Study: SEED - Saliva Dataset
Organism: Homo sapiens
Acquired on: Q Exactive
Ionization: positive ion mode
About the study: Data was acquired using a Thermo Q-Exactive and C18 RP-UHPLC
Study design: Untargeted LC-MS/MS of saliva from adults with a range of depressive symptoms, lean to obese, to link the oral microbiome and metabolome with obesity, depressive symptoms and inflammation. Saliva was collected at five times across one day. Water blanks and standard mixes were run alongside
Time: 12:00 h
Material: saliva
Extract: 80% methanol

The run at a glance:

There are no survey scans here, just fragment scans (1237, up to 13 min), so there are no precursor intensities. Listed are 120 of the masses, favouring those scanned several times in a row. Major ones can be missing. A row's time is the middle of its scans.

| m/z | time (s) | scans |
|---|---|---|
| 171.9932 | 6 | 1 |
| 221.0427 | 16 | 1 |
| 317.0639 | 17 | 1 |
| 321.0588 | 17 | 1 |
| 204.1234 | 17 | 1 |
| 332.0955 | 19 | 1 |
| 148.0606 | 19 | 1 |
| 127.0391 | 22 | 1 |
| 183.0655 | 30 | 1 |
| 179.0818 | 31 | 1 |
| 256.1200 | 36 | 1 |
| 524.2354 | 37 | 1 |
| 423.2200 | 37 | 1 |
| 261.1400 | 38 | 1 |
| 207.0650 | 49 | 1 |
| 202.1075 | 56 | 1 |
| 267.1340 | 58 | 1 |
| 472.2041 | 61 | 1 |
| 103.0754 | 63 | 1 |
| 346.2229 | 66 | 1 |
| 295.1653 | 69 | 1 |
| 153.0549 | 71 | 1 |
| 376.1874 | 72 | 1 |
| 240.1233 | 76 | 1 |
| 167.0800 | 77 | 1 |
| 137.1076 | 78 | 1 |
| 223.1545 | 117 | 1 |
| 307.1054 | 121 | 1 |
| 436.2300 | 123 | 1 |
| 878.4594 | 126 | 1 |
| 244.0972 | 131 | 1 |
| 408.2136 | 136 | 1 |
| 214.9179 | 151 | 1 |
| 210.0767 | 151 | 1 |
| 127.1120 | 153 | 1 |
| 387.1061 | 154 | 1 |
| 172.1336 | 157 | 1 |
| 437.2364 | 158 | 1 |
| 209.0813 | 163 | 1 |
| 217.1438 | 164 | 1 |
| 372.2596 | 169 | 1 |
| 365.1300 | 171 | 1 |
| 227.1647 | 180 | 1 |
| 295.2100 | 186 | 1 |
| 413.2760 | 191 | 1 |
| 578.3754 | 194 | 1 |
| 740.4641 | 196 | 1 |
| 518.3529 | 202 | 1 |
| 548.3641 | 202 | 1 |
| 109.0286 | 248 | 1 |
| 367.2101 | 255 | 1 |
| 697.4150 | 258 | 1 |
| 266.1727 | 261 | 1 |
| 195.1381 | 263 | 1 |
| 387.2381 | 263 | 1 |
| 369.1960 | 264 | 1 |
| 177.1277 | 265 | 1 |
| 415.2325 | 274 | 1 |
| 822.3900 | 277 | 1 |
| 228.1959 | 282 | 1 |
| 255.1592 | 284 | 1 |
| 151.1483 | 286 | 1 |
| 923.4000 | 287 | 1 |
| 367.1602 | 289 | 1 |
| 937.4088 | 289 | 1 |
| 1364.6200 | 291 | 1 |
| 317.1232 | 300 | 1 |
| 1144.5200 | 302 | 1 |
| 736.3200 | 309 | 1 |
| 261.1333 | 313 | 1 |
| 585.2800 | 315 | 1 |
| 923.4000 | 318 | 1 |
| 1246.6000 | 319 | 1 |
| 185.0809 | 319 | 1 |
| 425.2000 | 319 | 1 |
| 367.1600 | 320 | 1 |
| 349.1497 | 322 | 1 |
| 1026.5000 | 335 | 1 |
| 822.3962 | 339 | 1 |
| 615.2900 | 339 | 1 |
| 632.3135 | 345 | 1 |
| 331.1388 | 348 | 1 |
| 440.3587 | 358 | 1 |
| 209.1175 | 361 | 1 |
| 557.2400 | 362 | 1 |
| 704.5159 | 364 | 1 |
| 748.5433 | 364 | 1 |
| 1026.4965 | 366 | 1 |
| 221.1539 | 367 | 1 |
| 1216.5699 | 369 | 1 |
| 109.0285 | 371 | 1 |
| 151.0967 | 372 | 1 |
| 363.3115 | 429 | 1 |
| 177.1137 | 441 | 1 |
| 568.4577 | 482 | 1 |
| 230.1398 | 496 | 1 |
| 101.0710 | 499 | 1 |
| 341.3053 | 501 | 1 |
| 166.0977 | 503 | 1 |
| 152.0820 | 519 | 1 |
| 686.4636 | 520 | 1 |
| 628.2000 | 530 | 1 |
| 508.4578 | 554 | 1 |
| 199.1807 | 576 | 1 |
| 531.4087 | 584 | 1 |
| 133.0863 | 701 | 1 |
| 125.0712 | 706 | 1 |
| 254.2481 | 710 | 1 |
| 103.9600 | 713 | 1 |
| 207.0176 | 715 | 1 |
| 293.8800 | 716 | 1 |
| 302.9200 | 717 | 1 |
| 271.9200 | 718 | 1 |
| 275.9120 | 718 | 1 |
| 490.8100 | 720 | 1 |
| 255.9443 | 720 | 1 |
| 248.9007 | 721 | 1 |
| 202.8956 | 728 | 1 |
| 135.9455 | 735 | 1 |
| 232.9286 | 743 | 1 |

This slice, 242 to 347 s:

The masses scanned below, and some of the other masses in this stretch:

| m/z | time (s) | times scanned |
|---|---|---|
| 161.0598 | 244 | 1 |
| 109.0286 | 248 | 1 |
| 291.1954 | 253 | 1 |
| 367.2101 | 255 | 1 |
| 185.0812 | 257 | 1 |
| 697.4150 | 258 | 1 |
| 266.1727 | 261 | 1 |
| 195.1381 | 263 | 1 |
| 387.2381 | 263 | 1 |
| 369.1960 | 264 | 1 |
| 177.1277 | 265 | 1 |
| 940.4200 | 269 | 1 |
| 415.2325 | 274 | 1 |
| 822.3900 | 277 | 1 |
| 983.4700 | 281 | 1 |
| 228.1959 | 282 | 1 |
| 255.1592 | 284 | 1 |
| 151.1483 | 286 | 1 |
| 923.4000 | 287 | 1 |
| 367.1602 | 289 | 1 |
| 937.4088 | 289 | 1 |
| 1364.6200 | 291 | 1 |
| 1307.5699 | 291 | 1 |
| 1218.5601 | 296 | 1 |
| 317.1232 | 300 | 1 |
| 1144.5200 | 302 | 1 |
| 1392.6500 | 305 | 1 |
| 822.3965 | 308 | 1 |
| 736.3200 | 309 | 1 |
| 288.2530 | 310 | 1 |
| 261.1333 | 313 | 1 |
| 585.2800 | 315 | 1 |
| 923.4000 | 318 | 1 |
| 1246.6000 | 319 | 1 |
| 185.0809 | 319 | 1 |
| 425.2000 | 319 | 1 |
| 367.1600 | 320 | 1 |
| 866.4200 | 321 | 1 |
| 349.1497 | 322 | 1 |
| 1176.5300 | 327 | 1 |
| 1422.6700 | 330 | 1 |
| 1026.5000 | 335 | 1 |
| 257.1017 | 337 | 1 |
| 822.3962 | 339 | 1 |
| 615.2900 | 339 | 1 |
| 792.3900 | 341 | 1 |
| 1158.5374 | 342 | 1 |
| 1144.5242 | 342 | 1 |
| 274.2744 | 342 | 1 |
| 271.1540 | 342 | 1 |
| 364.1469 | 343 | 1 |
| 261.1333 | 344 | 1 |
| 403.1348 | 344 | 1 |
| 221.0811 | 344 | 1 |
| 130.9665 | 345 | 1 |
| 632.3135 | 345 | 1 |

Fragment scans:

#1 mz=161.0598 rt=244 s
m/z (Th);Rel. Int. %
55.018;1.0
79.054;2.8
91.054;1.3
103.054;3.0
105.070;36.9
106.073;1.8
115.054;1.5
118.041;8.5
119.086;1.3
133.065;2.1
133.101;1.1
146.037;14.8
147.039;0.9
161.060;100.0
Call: Ion formula C10H9O2+; adduct and structure open. (p = 1.00). Class: Cinnamic acids and derivatives.
Annotated peaks:
161.060: precursor
146.037: C9H6O2+•
133.065: C9H9O+ loss of CO
118.041: C8H6O+•
115.054: C9H7+ loss of CH2O2
105.070: C8H9+ loss of C2O2
103.054: C8H7+ loss of C2H2O2
79.054: C6H7+ loss of C4H2O2

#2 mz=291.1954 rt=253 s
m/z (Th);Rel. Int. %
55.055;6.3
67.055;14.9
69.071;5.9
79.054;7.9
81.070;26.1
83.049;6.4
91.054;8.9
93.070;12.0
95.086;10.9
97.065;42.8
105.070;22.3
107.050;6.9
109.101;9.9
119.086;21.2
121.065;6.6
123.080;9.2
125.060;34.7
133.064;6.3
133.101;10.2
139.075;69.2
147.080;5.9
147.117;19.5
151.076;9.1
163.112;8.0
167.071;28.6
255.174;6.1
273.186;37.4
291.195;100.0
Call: Ion formula C18H27O3+; adduct and structure open. (p = 1.00).
Annotated peaks:
291.195: precursor
273.186: C18H25O2+ loss of H2O
255.174: C18H23O+ loss of 2 H2O
167.071: C9H11O3+
163.112: C11H15O+
151.076: C9H11O2+
147.117: C11H15+
147.080: C10H11O+
139.075: C8H11O2+
133.101: C10H13+
133.064: C9H9O+
125.060: C7H9O2+
123.080: C8H11O+
121.065: C8H9O+
119.086: C9H11+
109.101: C8H13+
107.050: C7H7O+
105.070: C8H9+
97.065: C6H9O+
95.086: C7H11+
93.070: C7H9+
91.054: C7H7+
83.049: C5H7O+
81.070: C6H9+
79.054: C6H7+
69.071: C5H9+
67.055: C5H7+
55.055: C4H7+

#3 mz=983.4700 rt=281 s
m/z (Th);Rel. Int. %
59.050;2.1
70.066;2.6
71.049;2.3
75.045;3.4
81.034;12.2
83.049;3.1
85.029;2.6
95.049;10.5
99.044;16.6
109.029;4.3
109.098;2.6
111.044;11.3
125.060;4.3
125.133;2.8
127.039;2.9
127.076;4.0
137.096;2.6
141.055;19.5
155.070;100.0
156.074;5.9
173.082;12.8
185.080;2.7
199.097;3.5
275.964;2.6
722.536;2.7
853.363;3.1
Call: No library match. No confident formula. Fragments with one fitting formula: 155.070 C8H11O3+, 141.055 C7H9O3+, 111.044 C6H7O2+, 99.044 C5H7O2+, 95.049 C6H7O+, 81.034 C5H5O+.

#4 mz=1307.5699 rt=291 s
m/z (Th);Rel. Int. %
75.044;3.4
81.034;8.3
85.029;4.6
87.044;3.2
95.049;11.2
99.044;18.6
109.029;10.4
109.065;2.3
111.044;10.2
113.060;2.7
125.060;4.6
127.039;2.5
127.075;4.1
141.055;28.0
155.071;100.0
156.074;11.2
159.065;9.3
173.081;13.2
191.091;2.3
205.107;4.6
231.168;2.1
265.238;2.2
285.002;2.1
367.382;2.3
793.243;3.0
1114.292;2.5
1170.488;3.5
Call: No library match. No confident formula. Fragments with one fitting formula: 173.081 C8H13O4+, 159.065 C7H11O4+, 155.071 C8H11O3+, 141.055 C7H9O3+, 111.044 C6H7O2+, 109.029 C6H5O2+, 99.044 C5H7O2+, 95.049 C6H7O+, 81.034 C5H5O+.

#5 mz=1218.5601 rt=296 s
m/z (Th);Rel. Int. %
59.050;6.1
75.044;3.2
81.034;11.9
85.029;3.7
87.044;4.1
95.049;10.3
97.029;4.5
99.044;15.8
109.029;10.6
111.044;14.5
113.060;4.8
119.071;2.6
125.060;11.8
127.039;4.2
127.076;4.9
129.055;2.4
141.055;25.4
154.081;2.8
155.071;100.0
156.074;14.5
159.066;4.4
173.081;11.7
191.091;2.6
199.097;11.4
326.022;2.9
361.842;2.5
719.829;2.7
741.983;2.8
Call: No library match. No confident formula. Fragments with one fitting formula: 173.081 C8H13O4+, 155.071 C8H11O3+, 141.055 C7H9O3+, 125.060 C7H9O2+, 111.044 C6H7O2+, 109.029 C6H5O2+, 99.044 C5H7O2+, 95.049 C6H7O+, 81.034 C5H5O+, 59.050 C3H7O+.

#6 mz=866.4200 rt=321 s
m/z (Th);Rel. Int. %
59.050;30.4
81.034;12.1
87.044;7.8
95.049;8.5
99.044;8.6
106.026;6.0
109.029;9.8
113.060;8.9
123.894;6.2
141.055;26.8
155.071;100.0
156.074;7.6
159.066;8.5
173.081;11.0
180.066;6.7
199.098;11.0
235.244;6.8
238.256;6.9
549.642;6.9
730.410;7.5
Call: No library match. No confident formula. Fragments with one fitting formula: 173.081 C8H13O4+, 159.066 C8H7N4+, 155.071 C8H11O3+, 141.055 C7H9O3+, 113.060 C6H9O2+, 109.029 C6H5O2+, 99.044 C5H7O2+, 95.049 C6H7O+, 87.044 C4H7O2+, 81.034 C5H5O+, 59.050 C3H7O+.

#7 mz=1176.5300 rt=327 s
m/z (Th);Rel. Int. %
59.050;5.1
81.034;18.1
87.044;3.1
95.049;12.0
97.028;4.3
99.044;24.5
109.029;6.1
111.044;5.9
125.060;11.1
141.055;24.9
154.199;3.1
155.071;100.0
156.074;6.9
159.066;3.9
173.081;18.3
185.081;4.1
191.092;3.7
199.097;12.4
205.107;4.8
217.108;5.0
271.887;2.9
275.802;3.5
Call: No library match. No confident formula. Fragments with one fitting formula: 173.081 C8H13O4+, 155.071 C8H11O3+, 141.055 C7H9O3+, 125.060 C7H9O2+, 111.044 C6H7O2+, 109.029 C6H5O2+, 99.044 C5H7O2+, 95.049 C6H7O+, 81.034 C5H5O+, 59.050 C3H7O+.

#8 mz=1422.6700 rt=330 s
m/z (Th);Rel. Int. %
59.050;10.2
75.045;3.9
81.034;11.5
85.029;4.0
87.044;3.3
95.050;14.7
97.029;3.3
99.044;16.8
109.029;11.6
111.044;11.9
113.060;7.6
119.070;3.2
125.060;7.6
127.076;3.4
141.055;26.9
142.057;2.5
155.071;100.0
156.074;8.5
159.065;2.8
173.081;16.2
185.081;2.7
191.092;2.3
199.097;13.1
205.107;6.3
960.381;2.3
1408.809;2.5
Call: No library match. No confident formula. Fragments with one fitting formula: 173.081 C8H13O4+, 155.071 C8H11O3+, 141.055 C7H9O3+, 125.060 C7H9O2+, 113.060 C6H9O2+, 111.044 C6H7O2+, 109.029 C6H5O2+, 99.044 C5H7O2+, 95.050 C6H7O+, 81.034 C5H5O+, 59.050 C3H7O+.

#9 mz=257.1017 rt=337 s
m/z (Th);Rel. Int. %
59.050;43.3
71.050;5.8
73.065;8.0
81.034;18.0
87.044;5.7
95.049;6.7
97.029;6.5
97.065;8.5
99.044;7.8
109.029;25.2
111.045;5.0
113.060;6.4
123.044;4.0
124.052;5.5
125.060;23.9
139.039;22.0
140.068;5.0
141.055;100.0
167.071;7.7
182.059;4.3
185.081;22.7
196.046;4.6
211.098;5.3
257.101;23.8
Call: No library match. Tentative formulas, best first: C12H17O6+, score 0.85. Top candidate: [M+H]+ of C12H16O6. Assuming C12H17O6+: fragments: 185.081 C9H13O4+, 167.071 C9H11O3+, 141.055 C7H9O3+, 139.039 C7H7O3+, 125.060 C7H9O2+, 123.044 C7H7O2+, 113.060 C6H9O2+, 111.045 C6H7O2+, 109.029 C6H5O2+, 99.044 C5H7O2+, 97.065 C6H9O+, 97.029 C5H5O2+, 95.049 C6H7O+, 87.044 C4H7O2+, 81.034 C5H5O+, 73.065 C4H9O+, 71.050 C4H7O+, 59.050 C3H7O+. Precursor loses C5H8O4 to 125.060.

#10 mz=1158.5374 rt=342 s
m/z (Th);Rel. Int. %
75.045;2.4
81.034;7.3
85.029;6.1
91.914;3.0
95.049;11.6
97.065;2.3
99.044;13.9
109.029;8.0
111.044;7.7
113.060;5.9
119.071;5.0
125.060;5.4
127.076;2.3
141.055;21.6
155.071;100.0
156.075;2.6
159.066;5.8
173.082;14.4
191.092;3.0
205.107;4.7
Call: Best ion formula, uncertain: C48H88NO30+. (p = 0.58).
Annotated peaks:
205.107: C9H17O5+
173.082: C8H13O4+
159.066: C7H11O4+
155.071: C8H11O3+
141.055: C7H9O3+
125.060: C7H9O2+
119.071: C5H11O3+
113.060: C6H9O2+
111.044: C6H7O2+
109.029: C6H5O2+
99.044: C5H7O2+
95.049: C6H7O+
85.029: C4H5O2+
81.034: C5H5O+

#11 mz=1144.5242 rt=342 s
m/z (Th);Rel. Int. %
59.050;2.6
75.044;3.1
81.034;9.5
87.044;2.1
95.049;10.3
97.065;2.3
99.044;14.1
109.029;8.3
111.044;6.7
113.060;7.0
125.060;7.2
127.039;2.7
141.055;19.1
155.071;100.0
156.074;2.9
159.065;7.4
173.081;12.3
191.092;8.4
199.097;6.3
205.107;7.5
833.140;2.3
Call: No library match. No confident formula. Fragments with one fitting formula: 159.065 C7H11O4+, 155.071 C8H11O3+, 141.055 C7H9O3+, 125.060 C7H9O2+, 113.060 C6H9O2+, 111.044 C6H7O2+, 109.029 C6H5O2+, 99.044 C5H7O2+, 95.049 C6H7O+, 81.034 C5H5O+.

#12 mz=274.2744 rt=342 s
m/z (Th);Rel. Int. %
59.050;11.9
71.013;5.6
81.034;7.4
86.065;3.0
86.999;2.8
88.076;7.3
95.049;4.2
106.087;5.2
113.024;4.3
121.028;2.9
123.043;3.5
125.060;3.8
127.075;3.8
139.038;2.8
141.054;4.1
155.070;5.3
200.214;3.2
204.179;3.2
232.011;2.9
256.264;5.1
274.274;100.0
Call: Ion formula C16H36NO2+; adduct and structure open.

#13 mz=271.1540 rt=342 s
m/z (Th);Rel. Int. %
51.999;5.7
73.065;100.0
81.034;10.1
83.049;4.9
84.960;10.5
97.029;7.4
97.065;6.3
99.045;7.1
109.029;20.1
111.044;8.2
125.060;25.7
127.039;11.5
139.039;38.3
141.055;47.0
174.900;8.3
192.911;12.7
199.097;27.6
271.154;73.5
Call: Best ion formula, uncertain: C14H23O5+. The call may need more than this one scan. (p = 0.60).
Annotated peaks:
271.154: precursor
199.097: C10H15O4+ loss of C4H8O
141.055: C7H9O3+
139.039: C7H7O3+
127.039: C6H7O3+
125.060: C7H9O2+
111.044: C6H7O2+
109.029: C6H5O2+
99.045: C5H7O2+
97.065: C6H9O+
97.029: C5H5O2+
83.049: C5H7O+
81.034: C5H5O+
73.065: C4H9O+

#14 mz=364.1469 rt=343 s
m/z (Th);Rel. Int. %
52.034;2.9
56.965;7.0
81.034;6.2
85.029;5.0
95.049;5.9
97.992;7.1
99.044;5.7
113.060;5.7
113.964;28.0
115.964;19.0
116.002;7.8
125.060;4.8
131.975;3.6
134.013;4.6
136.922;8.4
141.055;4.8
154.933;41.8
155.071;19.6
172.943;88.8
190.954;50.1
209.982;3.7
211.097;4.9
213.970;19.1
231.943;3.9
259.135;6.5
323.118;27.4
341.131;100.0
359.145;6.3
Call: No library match. No confident formula. Fragments with one fitting formula: 155.071 C8H11O3+, 113.060 C6H9O2+, 99.044 C5H7O2+, 95.049 C6H7O+, 81.034 C5H5O+.

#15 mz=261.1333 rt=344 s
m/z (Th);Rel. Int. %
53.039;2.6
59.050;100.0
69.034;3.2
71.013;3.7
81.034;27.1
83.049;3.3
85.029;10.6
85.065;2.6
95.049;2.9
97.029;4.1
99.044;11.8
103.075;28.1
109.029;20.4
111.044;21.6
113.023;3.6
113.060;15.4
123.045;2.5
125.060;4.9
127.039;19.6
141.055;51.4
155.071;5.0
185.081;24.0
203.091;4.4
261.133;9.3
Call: Best ion formula, uncertain: C12H21O6+. (p = 0.72).
Annotated peaks:
261.133: precursor
203.091: C9H15O5+ loss of C3H6O
185.081: C9H13O4+ loss of C3H8O2
155.071: C8H11O3+
141.055: C7H9O3+
127.039: C6H7O3+
125.060: C7H9O2+
113.060: C6H9O2+
111.044: C6H7O2+
109.029: C6H5O2+
103.075: C5H11O2+
99.044: C5H7O2+
97.029: C5H5O2+
85.029: C4H5O2+
81.034: C5H5O+
59.050: C3H7O+

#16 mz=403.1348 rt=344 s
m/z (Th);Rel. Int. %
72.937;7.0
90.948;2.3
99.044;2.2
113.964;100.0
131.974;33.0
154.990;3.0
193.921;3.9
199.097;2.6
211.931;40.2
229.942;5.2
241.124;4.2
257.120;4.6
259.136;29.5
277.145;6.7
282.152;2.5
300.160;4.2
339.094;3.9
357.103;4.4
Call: Likely iron adduct ion: FeC16H31N2O4S+. (p = 0.83)

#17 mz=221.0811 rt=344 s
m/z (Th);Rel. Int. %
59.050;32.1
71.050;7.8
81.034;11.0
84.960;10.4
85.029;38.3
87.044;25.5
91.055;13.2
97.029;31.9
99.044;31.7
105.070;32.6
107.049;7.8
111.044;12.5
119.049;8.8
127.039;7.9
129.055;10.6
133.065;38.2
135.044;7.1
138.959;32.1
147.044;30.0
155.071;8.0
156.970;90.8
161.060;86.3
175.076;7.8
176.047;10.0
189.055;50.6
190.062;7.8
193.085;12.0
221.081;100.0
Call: Ion formula C12H13O4+; adduct and structure open. (p = 1.00).
Annotated peaks:
221.081: precursor
193.085: C11H13O3+ loss of CO
189.055: C11H9O3+ loss of CH4O
176.047: C10H8O3+•
175.076: C11H11O2+ loss of CH2O2
161.060: C10H9O2+ loss of C2H4O2
155.071: C8H11O3+ loss of C4H2O
147.044: C9H7O2+ loss of C3H6O2
135.044: C8H7O2+ loss of C4H6O2
133.065: C9H9O+ loss of C3H4O3
129.055: C6H9O3+ loss of C6H4O
127.039: C6H7O3+ loss of C6H6O
119.049: C8H7O+
111.044: C6H7O2+
107.049: C7H7O+
105.070: C8H9+
99.044: C5H7O2+
97.029: C5H5O2+
91.055: C7H7+
87.044: C4H7O2+
85.029: C4H5O2+
81.034: C5H5O+
71.050: C4H7O+
59.050: C3H7O+

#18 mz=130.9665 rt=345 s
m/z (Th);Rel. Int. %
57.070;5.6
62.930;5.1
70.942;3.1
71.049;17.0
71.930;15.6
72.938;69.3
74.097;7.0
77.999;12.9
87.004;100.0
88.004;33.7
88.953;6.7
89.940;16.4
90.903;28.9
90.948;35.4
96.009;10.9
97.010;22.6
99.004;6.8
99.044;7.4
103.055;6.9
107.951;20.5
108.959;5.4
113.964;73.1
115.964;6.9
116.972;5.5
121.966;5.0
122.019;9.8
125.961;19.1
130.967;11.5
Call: Reads as inorganic or metal-containing ion. (p = 0.80)

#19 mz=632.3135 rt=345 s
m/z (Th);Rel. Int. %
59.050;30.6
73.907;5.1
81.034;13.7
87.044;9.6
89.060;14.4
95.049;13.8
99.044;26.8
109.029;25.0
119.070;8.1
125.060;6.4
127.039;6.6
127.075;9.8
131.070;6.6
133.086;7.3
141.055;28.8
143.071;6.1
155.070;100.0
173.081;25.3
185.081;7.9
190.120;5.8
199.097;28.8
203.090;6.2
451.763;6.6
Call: Best ion formula, uncertain: C26H50NO16+. (p = 0.71).
Annotated peaks:
199.097: C10H15O4+
185.081: C9H13O4+
173.081: C8H13O4+
155.070: C8H11O3+
143.071: C7H11O3+
141.055: C7H9O3+
133.086: C6H13O3+
131.070: C6H11O3+
127.075: C7H11O2+
127.039: C6H7O3+
125.060: C7H9O2+
119.070: C5H11O3+
109.029: C6H5O2+
99.044: C5H7O2+
95.049: C6H7O+
89.060: C4H9O2+
87.044: C4H7O2+
81.034: C5H5O+
59.050: C3H7O+

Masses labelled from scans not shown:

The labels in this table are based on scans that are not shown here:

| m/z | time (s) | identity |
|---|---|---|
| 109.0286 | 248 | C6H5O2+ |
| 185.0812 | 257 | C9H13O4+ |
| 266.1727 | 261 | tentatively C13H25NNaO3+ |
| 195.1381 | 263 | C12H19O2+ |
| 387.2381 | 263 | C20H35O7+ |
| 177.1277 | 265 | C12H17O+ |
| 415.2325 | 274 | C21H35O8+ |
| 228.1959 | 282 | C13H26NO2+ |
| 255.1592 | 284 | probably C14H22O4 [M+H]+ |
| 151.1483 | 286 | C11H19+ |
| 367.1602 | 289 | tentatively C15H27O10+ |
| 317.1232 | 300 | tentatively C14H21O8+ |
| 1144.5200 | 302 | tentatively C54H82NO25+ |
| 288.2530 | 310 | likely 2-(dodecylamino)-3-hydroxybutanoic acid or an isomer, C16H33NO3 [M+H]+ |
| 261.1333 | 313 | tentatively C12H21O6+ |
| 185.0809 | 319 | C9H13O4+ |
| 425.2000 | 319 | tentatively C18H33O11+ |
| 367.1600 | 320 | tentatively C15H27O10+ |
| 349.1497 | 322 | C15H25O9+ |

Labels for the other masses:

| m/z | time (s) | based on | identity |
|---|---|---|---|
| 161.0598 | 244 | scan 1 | C10H9O2+ |
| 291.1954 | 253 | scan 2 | C18H27O3+ |
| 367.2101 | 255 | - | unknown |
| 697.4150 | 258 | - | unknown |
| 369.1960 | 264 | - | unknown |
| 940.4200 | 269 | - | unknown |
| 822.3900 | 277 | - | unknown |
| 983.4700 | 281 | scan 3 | unknown |
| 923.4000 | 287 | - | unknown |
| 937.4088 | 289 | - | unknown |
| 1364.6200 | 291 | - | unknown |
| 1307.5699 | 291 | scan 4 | unknown |
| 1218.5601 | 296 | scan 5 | unknown |
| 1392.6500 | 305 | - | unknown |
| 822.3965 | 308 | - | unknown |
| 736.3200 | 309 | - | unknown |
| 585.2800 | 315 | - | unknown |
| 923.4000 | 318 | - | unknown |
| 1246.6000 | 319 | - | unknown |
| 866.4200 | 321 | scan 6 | unknown |
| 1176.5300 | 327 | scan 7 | unknown |
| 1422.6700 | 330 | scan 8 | unknown |
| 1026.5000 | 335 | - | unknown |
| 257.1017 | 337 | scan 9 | unknown |
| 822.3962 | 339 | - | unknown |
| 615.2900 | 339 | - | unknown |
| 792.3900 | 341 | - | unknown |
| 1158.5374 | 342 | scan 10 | tentatively C48H88NO30+ |
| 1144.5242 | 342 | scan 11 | unknown |
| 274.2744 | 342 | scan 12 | probably C16H36NO2+ |
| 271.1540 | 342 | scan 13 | tentatively C14H23O5+ |
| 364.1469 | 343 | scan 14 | unknown |
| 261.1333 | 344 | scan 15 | tentatively C12H21O6+ |
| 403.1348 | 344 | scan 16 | probably an iron adduct ion |
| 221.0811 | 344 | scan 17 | C12H13O4+ |
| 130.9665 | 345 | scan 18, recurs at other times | probably an inorganic or metal-containing ion (perhaps background, or a peak's tail) |
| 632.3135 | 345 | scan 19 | tentatively C26H50NO16+ |